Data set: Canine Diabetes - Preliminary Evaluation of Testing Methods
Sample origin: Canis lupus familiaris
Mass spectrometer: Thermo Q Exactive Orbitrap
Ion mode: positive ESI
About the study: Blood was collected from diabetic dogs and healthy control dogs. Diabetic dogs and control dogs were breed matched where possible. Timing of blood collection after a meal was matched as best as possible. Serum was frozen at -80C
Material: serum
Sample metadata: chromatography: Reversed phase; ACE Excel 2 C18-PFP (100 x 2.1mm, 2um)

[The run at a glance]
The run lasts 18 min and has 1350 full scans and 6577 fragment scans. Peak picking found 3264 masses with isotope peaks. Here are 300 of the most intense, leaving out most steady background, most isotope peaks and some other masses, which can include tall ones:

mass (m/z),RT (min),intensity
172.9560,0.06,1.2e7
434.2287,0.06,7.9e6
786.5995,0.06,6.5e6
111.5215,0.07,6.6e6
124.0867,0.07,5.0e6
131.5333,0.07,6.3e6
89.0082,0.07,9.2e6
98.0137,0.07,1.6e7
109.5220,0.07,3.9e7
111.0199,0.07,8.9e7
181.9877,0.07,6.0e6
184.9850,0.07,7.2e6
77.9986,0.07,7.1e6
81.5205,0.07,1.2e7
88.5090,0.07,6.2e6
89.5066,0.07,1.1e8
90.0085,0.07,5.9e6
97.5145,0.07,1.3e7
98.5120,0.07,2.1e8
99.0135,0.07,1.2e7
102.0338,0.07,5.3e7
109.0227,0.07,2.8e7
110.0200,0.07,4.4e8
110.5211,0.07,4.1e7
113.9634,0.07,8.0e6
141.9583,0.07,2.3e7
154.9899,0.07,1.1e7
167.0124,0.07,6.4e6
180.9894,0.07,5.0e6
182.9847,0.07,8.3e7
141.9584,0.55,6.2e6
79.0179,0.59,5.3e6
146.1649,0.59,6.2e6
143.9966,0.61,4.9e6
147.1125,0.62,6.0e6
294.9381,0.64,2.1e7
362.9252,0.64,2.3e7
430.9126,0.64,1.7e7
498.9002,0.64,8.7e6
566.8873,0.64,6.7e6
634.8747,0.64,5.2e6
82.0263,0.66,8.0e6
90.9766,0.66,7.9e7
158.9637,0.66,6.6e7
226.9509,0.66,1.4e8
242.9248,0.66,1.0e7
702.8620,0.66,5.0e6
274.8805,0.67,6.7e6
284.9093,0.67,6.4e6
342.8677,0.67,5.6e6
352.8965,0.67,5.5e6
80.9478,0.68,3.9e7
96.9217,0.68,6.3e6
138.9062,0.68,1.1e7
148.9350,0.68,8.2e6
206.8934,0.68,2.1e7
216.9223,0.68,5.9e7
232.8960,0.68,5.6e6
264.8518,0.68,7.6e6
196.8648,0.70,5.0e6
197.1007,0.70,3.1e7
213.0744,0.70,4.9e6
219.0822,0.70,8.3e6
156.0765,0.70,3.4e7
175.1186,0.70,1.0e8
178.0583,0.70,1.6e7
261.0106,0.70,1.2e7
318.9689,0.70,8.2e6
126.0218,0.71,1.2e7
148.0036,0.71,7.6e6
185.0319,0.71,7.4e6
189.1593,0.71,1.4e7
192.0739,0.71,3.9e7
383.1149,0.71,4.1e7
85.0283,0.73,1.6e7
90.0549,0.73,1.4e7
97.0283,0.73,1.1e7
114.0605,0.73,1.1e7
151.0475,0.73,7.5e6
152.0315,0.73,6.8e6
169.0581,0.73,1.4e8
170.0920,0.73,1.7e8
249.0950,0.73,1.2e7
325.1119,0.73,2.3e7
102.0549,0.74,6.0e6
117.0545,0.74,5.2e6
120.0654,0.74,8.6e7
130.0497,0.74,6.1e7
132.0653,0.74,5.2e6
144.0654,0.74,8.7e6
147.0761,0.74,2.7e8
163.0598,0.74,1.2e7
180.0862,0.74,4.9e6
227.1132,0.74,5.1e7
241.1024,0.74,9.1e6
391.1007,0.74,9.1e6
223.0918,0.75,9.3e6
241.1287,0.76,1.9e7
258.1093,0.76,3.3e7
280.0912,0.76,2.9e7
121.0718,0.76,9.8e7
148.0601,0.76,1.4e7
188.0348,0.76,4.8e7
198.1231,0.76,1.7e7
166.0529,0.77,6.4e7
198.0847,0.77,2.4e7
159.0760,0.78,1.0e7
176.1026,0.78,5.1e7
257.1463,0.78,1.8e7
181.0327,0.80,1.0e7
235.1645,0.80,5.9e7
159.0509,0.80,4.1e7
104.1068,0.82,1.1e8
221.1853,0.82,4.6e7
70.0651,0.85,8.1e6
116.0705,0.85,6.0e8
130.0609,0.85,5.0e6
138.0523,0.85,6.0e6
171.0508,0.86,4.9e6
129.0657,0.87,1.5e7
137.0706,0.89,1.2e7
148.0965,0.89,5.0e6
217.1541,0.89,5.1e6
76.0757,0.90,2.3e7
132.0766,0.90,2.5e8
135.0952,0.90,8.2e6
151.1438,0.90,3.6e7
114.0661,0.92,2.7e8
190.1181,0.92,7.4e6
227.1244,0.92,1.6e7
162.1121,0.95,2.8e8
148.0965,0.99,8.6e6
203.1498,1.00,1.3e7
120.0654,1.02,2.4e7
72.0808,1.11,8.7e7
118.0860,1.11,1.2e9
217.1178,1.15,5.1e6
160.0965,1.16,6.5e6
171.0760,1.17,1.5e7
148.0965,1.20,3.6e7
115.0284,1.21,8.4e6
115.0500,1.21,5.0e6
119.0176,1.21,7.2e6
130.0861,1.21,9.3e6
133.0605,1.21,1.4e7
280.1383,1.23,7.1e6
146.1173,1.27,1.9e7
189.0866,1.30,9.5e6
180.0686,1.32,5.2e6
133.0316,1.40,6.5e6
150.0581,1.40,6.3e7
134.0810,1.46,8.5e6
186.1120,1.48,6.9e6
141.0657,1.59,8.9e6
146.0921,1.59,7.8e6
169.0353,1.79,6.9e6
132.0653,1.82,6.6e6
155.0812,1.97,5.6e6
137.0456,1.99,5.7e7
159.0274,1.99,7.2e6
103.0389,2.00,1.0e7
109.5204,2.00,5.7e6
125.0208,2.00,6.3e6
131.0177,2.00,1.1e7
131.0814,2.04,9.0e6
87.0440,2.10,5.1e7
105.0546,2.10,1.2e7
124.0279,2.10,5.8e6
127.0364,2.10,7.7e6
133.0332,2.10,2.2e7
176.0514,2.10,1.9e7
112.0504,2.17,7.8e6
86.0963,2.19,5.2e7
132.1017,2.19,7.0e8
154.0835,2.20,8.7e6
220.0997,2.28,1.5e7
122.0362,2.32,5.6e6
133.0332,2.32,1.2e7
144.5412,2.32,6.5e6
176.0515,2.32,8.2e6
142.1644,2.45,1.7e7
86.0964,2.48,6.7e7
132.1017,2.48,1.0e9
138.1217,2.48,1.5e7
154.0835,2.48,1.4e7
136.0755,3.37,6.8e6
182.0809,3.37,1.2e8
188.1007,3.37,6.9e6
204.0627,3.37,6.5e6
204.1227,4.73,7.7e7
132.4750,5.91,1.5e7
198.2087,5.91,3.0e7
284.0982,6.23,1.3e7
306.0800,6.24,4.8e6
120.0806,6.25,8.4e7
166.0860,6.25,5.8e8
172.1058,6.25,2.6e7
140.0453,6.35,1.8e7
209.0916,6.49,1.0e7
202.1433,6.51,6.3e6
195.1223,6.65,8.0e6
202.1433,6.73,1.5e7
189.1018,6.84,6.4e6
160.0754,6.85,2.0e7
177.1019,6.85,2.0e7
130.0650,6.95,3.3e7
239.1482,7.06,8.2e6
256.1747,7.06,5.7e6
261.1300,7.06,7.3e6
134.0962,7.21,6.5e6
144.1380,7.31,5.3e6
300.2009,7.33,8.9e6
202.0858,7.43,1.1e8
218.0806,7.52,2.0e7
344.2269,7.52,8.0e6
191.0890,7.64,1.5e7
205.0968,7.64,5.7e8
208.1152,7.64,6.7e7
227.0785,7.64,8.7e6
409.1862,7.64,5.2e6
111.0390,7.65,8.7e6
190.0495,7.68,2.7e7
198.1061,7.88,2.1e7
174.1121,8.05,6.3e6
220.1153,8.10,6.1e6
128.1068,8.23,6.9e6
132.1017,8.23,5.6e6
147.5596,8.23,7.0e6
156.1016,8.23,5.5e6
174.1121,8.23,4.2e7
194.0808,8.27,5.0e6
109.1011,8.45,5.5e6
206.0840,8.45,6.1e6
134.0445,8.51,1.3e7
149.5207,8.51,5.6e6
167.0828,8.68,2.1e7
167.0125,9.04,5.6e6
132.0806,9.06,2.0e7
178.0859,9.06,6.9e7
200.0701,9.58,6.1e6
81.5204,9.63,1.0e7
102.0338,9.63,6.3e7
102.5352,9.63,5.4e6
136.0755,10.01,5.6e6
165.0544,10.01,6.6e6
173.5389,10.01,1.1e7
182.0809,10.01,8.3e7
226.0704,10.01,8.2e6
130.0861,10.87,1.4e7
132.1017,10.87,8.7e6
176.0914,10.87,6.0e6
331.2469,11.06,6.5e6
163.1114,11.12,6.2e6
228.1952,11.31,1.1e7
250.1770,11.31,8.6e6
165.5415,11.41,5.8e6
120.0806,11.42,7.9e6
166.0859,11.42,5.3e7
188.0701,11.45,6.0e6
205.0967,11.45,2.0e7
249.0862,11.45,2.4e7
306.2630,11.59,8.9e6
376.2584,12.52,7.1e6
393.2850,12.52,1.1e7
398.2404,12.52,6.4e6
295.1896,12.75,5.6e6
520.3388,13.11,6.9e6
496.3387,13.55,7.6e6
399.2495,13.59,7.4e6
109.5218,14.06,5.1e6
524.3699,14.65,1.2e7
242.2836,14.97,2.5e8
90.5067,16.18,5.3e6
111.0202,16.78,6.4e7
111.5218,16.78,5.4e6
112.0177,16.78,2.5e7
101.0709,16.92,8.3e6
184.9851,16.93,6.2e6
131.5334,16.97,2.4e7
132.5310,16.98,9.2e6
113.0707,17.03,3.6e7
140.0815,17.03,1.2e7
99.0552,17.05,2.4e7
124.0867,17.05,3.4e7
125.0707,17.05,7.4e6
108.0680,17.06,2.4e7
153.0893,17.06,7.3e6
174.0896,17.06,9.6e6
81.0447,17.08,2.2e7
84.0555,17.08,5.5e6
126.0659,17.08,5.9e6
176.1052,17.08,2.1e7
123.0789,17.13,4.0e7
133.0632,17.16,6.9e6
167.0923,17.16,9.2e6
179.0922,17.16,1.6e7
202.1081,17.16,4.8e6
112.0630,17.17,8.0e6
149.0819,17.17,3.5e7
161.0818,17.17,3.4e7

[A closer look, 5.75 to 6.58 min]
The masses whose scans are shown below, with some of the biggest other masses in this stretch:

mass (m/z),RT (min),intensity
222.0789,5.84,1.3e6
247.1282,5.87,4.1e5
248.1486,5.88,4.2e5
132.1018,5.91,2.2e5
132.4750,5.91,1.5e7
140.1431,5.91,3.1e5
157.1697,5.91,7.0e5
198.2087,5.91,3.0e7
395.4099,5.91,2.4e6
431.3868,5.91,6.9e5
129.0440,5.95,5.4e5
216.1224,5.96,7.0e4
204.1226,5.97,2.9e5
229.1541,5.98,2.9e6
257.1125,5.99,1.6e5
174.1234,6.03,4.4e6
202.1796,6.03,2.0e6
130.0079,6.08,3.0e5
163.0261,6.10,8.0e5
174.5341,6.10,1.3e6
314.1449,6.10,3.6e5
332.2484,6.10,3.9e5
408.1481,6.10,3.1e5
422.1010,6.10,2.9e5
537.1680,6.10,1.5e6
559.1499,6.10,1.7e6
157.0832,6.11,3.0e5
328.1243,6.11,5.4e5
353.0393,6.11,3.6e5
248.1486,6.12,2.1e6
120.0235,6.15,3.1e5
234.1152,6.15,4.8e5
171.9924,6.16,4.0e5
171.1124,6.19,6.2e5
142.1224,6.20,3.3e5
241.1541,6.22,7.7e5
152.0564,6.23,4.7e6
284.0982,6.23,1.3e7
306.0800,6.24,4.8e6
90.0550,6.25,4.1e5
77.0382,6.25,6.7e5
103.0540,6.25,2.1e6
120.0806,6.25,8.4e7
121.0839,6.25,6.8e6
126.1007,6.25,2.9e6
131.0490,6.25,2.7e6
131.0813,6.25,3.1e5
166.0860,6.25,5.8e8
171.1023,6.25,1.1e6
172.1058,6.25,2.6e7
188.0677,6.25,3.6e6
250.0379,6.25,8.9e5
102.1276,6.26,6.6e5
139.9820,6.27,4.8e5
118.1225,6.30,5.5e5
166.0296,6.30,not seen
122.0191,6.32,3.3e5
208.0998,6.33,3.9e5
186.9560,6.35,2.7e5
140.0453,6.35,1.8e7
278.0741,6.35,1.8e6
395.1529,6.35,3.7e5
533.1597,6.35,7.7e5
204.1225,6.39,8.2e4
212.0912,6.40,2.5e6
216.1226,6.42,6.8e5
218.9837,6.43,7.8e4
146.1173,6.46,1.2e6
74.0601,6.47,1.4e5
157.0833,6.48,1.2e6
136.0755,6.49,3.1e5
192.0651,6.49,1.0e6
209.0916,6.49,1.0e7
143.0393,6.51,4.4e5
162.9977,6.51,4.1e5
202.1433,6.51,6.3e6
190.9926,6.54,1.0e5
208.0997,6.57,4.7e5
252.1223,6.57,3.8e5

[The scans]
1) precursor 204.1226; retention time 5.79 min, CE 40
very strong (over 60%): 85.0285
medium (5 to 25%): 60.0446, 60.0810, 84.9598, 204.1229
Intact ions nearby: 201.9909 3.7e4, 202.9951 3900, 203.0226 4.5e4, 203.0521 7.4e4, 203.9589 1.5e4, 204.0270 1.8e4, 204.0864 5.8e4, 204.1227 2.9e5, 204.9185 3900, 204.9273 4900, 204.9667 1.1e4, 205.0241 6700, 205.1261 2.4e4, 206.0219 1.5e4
The ion is C9H18NO4+. Estimated probability 1.00.
Peak formulas, by exact mass:
m/z 60.0446 C2H6NO+
m/z 60.0810 C3H10N+
m/z 85.0285 C4H5O2+
m/z 204.1229 C9H18NO4+ precursor

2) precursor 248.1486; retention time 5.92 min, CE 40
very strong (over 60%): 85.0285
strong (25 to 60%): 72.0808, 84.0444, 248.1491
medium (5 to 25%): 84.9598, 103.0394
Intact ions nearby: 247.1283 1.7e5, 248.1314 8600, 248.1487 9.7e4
Likely the lipid CAR 4:0;O (C11H21NO5, [M+H]+). Estimated probability 0.75.
Peak formulas, by exact mass:
m/z 72.0808 C4H10N+
m/z 84.0444 C4H6NO+
m/z 85.0285 C4H5O2+
m/z 103.0394 C4H7O3+
m/z 248.1491 C11H22NO5+ precursor

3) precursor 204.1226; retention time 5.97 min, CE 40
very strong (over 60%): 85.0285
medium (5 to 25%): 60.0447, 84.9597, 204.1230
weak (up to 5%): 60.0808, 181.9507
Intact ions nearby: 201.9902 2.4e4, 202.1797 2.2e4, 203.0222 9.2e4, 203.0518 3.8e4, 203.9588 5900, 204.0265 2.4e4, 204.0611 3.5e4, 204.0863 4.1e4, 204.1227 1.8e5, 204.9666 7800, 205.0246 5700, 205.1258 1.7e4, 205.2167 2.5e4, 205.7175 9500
The ion is C9H18NO4+. Estimated probability 1.00.
Peak formulas, by exact mass:
m/z 60.0447 C2H6NO+
m/z 60.0808 C3H10N+
m/z 85.0285 C4H5O2+
m/z 204.1230 C9H18NO4+ precursor

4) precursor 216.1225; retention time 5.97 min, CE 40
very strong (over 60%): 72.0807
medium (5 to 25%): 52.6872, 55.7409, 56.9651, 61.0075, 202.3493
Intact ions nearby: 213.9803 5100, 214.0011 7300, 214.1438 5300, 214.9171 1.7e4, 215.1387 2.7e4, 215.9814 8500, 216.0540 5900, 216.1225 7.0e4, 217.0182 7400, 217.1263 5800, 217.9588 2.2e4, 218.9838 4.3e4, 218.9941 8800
The ion is C10H18NO4+. Estimated probability 0.91.
Peak formulas, by exact mass:
m/z 72.0807 C4H10N+

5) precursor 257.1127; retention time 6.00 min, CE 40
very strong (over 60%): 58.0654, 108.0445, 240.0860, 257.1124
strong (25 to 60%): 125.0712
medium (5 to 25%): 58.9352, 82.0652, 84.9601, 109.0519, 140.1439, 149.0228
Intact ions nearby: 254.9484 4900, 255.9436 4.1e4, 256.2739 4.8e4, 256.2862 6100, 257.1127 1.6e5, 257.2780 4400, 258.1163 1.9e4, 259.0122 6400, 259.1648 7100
Tentatively 1-(beta-Ribofuranosyl)-1,4-dihydronicotinamide, NC(=O)C1=CN(C2OC(CO)C(O)C2O)C=CC1 (C11H16N2O5, [M+H]+). Estimated probability 0.54.
Candidates for C11H16N2O5 [M+H]+, with the chance of each:
1-(beta-Ribofuranosyl)-1,4-dihydronicotinamide, NC(=O)C1=CN(C2OC(CO)C(O)C2O)C=CC1: 0.54
other: 0.46
Peak formulas, by exact mass:
m/z 58.0654 C3H8N+
m/z 82.0652 C5H8N+
m/z 108.0445 C6H6NO+
m/z 109.0519 C6H7NO+•
m/z 125.0712 C6H9N2O+
m/z 149.0228 C8H5O3+
m/z 240.0860 C11H14NO5+
m/z 257.1124 C11H17N2O5+ precursor

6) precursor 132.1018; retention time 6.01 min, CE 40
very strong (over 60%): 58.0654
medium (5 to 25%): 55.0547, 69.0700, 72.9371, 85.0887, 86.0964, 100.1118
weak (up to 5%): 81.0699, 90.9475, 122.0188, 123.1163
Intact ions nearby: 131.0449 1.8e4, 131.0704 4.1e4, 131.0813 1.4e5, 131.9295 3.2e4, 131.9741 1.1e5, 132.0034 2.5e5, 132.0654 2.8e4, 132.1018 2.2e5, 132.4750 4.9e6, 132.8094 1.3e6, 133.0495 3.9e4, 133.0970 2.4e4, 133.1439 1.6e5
The ion is C6H14NO2+. Estimated probability 0.99.
Peak formulas, by exact mass:
m/z 55.0547 C4H7+
m/z 58.0654 C3H8N+
m/z 69.0700 C5H9+
m/z 86.0964 C5H12N+

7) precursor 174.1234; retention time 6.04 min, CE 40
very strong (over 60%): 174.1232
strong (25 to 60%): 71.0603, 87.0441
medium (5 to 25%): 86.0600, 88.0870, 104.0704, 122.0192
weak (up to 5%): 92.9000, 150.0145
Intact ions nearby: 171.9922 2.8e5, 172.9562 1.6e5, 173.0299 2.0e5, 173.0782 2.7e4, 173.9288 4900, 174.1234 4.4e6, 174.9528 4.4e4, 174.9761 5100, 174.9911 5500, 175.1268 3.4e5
Likely formula C7H15N3O2 ([M+H]+, ion C7H16N3O2+). Estimated probability 0.91.
Candidates for C7H15N3O2 [M+H]+, with the chance of each:
4-[[amino(dimethylamino)methylidene]amino]butanoic acid, CN(C)C(N)=NCCCC(=O)O: 0.13
other: 0.87
Peak formulas, by exact mass:
m/z 71.0603 C3H7N2+
m/z 86.0600 C4H8NO+
m/z 87.0441 C4H7O2+
m/z 88.0870 C3H10N3+
m/z 104.0704 C4H10NO2+
m/z 174.1232 C7H16N3O2+ precursor

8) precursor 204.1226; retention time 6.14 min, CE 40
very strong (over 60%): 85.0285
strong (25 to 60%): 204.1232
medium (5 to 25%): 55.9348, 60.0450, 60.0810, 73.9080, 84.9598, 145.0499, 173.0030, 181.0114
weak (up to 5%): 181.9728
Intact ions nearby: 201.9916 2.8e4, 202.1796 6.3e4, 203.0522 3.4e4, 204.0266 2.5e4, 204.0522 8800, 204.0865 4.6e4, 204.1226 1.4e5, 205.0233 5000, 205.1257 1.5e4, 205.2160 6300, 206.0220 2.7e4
The ion is C9H18NO4+. Estimated probability 0.98.
Peak formulas, by exact mass:
m/z 60.0450 C2H6NO+
m/z 60.0810 C3H10N+
m/z 85.0285 C4H5O2+
m/z 145.0499 C6H9O4+
m/z 204.1232 C9H18NO4+ precursor

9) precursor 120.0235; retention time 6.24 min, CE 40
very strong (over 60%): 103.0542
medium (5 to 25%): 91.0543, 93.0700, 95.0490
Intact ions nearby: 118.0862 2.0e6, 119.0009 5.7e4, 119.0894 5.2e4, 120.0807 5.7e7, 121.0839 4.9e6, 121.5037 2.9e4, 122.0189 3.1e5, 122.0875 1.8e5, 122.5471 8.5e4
Formula: undetermined. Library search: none. The spectrum may be mixed.

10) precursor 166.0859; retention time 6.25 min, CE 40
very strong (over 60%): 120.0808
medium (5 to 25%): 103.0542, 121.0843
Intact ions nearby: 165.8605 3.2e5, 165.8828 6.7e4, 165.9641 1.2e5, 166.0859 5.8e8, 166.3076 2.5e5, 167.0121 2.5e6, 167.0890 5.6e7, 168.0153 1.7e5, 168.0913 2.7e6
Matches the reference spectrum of Phenylalanine. Formula C9H11NO2, ion [M+H]+, structure NC(Cc1ccccc1)C(=O)O.
Peak formulas, by exact mass:
m/z 103.0542 C8H7+
m/z 120.0808 C8H10N+

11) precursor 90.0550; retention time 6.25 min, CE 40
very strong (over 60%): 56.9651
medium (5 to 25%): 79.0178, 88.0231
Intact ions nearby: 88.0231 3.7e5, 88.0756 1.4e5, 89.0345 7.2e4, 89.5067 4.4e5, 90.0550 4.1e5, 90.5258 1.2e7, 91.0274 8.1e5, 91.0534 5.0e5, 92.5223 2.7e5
Ion formula probably C3H8NO2+. Much of the strong signal is not assigned to this ion. The spectrum may be mixed.

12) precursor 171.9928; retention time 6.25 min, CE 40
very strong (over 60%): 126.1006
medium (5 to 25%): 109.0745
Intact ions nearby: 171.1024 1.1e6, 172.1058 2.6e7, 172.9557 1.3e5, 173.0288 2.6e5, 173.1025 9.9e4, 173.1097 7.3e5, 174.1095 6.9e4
Likely inorganic or metal-containing ion. This scan alone may not settle the call. Estimated probability 0.78. The spectrum may be mixed.

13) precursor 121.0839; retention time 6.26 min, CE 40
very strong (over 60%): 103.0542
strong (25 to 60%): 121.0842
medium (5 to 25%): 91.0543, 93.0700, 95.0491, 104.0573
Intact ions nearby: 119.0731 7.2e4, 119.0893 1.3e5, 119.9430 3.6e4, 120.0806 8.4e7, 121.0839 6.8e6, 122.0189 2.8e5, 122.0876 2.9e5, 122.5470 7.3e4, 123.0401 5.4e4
The ion is C8H10N+. What was isolated is the M+1 isotope of that ion. Estimated probability 0.98.

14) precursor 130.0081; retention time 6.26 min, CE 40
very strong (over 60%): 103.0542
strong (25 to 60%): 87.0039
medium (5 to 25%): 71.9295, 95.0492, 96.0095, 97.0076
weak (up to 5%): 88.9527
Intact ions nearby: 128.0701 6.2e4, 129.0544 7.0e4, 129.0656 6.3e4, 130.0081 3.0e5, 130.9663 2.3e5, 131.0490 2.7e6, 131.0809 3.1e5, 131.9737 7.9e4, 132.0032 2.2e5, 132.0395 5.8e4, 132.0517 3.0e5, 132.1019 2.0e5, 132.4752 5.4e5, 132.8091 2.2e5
Formula: undetermined. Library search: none.

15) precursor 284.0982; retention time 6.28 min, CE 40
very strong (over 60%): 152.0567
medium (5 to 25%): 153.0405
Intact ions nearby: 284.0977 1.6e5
Likely formula C10H13N5O5 ([M+H]+, ion C10H14N5O5+). Estimated probability 0.77.
Candidates for C10H13N5O5 [M+H]+, with the chance of each:
Guanosine, Nc1nc2c(ncn2C2OC(CO)C(O)C2O)c(=O)[nH]1: 0.34
Crotonoside, Nc1nc(O)nc2c1ncn2C1OC(CO)C(O)C1O: 0.07
other: 0.59
Peak formulas, by exact mass:
m/z 152.0567 C5H6N5O+
m/z 153.0405 C5H5N4O2+

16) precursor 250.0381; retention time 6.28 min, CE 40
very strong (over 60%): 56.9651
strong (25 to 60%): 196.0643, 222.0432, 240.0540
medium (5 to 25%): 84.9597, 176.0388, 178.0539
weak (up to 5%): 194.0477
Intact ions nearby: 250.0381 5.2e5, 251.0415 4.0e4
Reads as calcium adduct ion (CaC10H12NO4+). Estimated probability 0.94.

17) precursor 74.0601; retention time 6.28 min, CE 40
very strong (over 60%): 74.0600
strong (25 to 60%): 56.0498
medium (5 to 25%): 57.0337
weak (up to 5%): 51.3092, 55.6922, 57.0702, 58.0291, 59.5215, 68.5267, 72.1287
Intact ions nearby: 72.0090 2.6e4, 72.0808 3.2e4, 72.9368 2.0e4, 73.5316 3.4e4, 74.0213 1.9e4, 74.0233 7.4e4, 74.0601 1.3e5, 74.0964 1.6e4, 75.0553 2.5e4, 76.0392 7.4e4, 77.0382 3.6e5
Likely formula C3H7NO ([M+H]+, ion C3H8NO+). This scan alone may not settle the call. Estimated probability 0.92. The spectrum may be mixed.
Candidates for C3H7NO [M+H]+, with the chance of each:
Aminoacetone, CC(=O)CN: 0.39
Propanamide, CCC(N)=O: 0.04
3-Aminopropanal, NCCC=O: 0.03
other: 0.54
Peak formulas, by exact mass:
m/z 56.0498 C3H6N+
m/z 57.0337 C3H5O+
m/z 58.0291 C2H4NO+
m/z 74.0600 C3H8NO+ precursor

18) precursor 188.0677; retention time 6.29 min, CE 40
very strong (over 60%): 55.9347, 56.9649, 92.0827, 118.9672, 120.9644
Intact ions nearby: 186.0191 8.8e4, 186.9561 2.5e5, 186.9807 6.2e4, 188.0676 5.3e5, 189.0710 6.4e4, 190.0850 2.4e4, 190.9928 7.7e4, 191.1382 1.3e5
Comes out with scan 10, and together they fit one molecule, C9H11NO2, as [M+H]+ there and [M+Na]+ here. The ion is then C9H11NNaO2+.

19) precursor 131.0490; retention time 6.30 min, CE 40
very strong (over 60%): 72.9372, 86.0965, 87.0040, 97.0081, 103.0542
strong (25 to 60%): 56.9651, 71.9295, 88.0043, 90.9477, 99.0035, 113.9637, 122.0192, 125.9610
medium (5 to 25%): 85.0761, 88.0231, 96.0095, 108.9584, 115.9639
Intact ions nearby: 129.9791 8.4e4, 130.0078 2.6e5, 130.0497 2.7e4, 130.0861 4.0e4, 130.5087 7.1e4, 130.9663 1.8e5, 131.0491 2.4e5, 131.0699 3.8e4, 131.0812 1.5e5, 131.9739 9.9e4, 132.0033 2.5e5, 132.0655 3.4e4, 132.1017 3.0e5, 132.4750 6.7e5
Losses from the precursor: CO to 103.0542. Formula: undetermined. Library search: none. The spectrum may be mixed.

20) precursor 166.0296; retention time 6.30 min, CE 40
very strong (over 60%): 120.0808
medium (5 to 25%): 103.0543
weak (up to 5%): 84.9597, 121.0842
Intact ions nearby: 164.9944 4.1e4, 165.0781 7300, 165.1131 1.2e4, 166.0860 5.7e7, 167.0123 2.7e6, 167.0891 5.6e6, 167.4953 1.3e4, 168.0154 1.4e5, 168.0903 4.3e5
Formula: undetermined. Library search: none. The spectrum may be mixed.

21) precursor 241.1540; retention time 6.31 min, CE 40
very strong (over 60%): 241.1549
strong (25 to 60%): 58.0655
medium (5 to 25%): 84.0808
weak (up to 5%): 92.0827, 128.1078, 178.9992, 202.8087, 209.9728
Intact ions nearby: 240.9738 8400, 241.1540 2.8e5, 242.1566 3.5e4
The ion is C12H21N2O3+. Estimated probability 0.97.
Peak formulas, by exact mass:
m/z 58.0655 C3H8N+
m/z 84.0808 C5H10N+
m/z 128.1078 C7H14NO+
m/z 241.1549 C12H21N2O3+ precursor

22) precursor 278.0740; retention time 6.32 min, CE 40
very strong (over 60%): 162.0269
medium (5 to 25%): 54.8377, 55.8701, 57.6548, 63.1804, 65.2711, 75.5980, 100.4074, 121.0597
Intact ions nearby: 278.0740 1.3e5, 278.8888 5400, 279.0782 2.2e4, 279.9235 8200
The ion is C10H13N3NaO5+. Another ion of the same compound would help confirm this.

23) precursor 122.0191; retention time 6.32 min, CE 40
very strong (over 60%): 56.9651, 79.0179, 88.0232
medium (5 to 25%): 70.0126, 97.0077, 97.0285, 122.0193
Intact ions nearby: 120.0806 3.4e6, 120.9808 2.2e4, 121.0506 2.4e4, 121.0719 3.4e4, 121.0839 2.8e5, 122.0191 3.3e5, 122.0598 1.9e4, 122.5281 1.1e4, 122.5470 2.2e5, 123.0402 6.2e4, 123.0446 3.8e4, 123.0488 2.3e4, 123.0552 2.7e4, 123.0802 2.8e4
Formula: undetermined. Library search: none.

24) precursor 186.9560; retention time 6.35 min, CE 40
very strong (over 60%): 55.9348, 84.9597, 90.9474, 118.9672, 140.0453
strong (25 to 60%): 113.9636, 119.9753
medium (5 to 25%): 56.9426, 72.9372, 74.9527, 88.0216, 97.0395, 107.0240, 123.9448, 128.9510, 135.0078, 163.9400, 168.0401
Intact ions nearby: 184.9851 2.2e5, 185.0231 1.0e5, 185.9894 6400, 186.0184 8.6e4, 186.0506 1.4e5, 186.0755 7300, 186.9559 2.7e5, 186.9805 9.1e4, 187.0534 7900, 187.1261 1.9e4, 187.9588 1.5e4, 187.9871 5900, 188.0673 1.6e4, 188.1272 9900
Likely inorganic or metal-containing ion. Estimated probability 0.80.

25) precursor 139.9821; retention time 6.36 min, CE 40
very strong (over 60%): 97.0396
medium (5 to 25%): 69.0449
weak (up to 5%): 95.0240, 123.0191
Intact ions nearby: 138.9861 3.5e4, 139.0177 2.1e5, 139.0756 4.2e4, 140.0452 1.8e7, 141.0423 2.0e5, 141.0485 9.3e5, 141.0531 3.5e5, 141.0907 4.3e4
Likely inorganic or metal-containing ion. This scan alone may not settle the call. Estimated probability 0.78. The spectrum may be mixed.

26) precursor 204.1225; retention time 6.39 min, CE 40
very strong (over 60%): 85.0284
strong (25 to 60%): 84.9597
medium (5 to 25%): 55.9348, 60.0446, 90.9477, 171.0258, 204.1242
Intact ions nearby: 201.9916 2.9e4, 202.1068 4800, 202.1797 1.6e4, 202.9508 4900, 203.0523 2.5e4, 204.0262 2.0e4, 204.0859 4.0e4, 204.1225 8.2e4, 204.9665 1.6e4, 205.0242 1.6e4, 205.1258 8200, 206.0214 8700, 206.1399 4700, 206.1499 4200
The ion is C9H18NO4+. Estimated probability 0.95.
Candidates for C9H18NO4 [M+H]+, with the chance of each:
Acetylcarnitine, CC(=O)OC(CC(=O)O)C[N+](C)(C)C: 0.25
other: 0.75
Peak formulas, by exact mass:
m/z 60.0446 C2H6NO+
m/z 85.0284 C4H5O2+
m/z 204.1242 C9H18NO4+ precursor

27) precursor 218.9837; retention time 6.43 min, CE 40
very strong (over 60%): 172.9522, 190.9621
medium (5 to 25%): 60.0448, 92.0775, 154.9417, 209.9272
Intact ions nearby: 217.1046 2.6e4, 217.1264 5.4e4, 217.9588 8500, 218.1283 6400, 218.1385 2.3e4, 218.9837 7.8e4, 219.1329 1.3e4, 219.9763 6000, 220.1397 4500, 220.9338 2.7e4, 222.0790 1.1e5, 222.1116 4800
Likely inorganic or metal-containing ion. Estimated probability 0.80.

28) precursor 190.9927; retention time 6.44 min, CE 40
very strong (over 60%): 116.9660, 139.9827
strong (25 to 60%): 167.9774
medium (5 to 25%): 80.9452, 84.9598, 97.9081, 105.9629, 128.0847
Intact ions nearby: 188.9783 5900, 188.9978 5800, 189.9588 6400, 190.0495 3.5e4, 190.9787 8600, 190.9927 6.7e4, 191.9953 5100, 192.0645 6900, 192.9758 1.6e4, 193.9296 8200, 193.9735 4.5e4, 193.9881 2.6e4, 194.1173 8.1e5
Likely inorganic or metal-containing ion. Estimated probability 0.80.

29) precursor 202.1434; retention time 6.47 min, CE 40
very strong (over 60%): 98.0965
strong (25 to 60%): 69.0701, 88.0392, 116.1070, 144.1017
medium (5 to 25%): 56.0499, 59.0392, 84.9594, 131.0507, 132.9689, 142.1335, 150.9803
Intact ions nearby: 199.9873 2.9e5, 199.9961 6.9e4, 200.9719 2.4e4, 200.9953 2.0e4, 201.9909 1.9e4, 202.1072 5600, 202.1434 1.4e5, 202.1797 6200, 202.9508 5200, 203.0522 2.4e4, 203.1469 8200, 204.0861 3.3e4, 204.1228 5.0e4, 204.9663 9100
Likely formula C10H19NO3 ([M+H]+, ion C10H20NO3+). Estimated probability 0.98.
Candidates for C10H19NO3 [M+H]+, with the chance of each:
CCC(C)C(NCCC(C)=O)C(=O)O (in silico): 0.20
CC(=O)CC(C)NC(C(=O)O)C(C)C: 0.08
other: 0.72
Peak formulas, by exact mass:
m/z 56.0499 C3H6N+
m/z 69.0701 C5H9+
m/z 88.0392 C3H6NO2+
m/z 98.0965 C6H12N+
m/z 116.1070 C6H14NO+
m/z 144.1017 C7H14NO2+

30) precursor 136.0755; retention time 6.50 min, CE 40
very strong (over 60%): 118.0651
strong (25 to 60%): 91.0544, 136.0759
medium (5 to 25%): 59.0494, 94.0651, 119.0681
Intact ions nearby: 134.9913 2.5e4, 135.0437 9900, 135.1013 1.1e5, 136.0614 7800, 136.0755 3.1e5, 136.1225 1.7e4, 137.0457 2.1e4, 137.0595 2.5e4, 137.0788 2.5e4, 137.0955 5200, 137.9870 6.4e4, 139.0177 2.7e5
The ion is C8H10NO+. Possibly formed in the source. Estimated probability 1.00.
Peak formulas, by exact mass:
m/z 59.0494 C3H7O+
m/z 91.0544 C7H7+
m/z 94.0651 C6H8N+
m/z 118.0651 C8H8N+
m/z 136.0759 C8H10NO+ precursor

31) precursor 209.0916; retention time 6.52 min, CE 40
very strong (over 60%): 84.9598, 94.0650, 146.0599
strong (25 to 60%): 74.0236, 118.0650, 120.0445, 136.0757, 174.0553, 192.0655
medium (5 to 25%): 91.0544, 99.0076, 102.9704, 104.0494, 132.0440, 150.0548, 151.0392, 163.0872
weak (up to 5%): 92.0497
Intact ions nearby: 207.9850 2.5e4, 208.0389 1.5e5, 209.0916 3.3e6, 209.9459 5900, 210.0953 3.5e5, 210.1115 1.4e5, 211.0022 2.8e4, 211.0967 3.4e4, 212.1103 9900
Putatively Kynurenine (C10H12N2O3, [M+H]+): C(=O)(CC(N)C(=O)O)c1ccccc1N.
Peak formulas, by exact mass:
m/z 74.0236 C2H4NO2+
m/z 94.0650 C6H8N+
m/z 99.0076 C4H3O3+
m/z 104.0494 C7H6N+
m/z 118.0650 C8H8N+
m/z 120.0445 C7H6NO+
m/z 132.0440 C8H6NO+
m/z 136.0757 C8H10NO+
m/z 146.0599 C9H8NO+
m/z 150.0548 C8H8NO2+
m/z 174.0553 C10H8NO2+
m/z 192.0655 C10H10NO3+

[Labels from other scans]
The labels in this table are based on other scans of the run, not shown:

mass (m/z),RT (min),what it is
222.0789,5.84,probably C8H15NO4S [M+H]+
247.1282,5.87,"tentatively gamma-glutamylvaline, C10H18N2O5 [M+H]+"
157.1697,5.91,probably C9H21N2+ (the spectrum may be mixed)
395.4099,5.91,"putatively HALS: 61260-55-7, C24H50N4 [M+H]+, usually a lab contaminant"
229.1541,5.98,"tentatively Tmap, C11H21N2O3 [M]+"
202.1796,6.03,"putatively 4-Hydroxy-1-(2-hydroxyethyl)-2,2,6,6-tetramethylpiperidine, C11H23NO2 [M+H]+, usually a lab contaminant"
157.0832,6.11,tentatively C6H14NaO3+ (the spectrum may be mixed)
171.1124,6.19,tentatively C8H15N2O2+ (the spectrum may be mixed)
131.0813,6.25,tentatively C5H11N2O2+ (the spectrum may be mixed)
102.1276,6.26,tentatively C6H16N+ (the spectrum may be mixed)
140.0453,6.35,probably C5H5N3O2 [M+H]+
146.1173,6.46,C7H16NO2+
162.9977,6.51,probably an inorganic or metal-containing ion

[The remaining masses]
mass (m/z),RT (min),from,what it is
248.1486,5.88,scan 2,"likely CAR 4:0;O, C11H21NO5 [M+H]+"
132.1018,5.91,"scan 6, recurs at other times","C6H14NO2+ (perhaps background, or a peak's tail)"
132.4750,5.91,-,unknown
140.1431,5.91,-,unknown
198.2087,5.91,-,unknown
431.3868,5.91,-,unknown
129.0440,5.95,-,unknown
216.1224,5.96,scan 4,C10H18NO4+
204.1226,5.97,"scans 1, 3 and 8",C9H18NO4+
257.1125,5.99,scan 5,"tentatively 1-(beta-Ribofuranosyl)-1,4-dihydronicotinamide, C11H16N2O5 [M+H]+"
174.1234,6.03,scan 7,probably C7H15N3O2 [M+H]+
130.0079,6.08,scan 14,unknown
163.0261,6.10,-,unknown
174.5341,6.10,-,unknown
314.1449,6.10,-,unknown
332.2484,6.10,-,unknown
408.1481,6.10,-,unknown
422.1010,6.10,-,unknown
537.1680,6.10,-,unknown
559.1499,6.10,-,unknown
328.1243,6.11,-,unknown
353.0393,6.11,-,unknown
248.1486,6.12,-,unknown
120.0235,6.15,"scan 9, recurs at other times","unknown (perhaps background, or a peak's tail)"
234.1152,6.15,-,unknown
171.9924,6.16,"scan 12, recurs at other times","probably an inorganic or metal-containing ion (perhaps background, or a peak's tail)"
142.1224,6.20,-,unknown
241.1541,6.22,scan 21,C12H21N2O3+
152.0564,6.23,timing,probably an in-source fragment of the molecule that gives 284.0982 (C10H13N5O5)
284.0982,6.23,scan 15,probably C10H13N5O5 [M+H]+
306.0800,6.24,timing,probably [M+Na]+ of the molecule that gives 284.0982 (C10H13N5O5)
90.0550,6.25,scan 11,tentatively C3H8NO2+ (the spectrum may be mixed)
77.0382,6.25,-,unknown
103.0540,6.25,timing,probably an in-source fragment of the molecule that gives 166.0860 (putatively Phenylalanine)
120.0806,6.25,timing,probably an in-source fragment of the molecule that gives 166.0860 (putatively Phenylalanine)
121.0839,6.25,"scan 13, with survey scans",probably an isotope peak of 120.0806
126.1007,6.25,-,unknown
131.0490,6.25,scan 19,unknown
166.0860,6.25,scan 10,"putatively Phenylalanine, C9H11NO2 [M+H]+"
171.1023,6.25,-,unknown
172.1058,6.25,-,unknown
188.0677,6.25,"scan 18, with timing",probably [M+Na]+ of the molecule that gives 166.0860 (putatively Phenylalanine)
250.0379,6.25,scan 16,probably a calcium adduct ion
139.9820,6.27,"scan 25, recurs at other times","probably an inorganic or metal-containing ion (perhaps background, or a peak's tail)"
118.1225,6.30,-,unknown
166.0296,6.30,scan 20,unknown
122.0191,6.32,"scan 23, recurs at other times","unknown (perhaps background, or a peak's tail)"
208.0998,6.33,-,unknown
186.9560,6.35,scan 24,probably an inorganic or metal-containing ion
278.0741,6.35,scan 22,probably C10H13N3NaO5+
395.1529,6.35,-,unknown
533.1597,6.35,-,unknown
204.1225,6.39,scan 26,C9H18NO4+
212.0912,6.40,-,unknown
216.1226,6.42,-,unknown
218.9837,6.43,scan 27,probably an inorganic or metal-containing ion
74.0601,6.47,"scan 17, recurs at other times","probably C3H7NO [M+H]+ (the spectrum may be mixed) (perhaps background, or a peak's tail)"
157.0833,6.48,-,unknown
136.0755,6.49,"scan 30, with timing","C8H10NO+, probably an in-source fragment of the molecule that gives 209.0916 (putatively Kynurenine)"
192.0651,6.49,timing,probably [M+H-NH3]+ of the molecule that gives 209.0916 (putatively Kynurenine)
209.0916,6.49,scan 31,"putatively Kynurenine, C10H12N2O3 [M+H]+"
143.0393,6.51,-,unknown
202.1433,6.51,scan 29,probably C10H19NO3 [M+H]+
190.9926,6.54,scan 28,probably an inorganic or metal-containing ion
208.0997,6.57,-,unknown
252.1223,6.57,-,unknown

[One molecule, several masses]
- At 6.23 min, 3 masses probably come from one molecule, C10H13N5O5: 284.0982 [M+H]+, 306.0800 [M+Na]+ and 152.0564 fragment.
- At 6.25 min, 4 masses probably come from one molecule, putatively Phenylalanine (C9H11NO2): 166.0860 [M+H]+, 188.0677 [M+Na]+, 103.0540 fragment and 120.0806 fragment.
- At 6.49 min, 3 masses probably come from one molecule, putatively Kynurenine (C10H12N2O3): 209.0916 [M+H]+, 192.0651 [M+H-NH3]+ and 136.0755 fragment.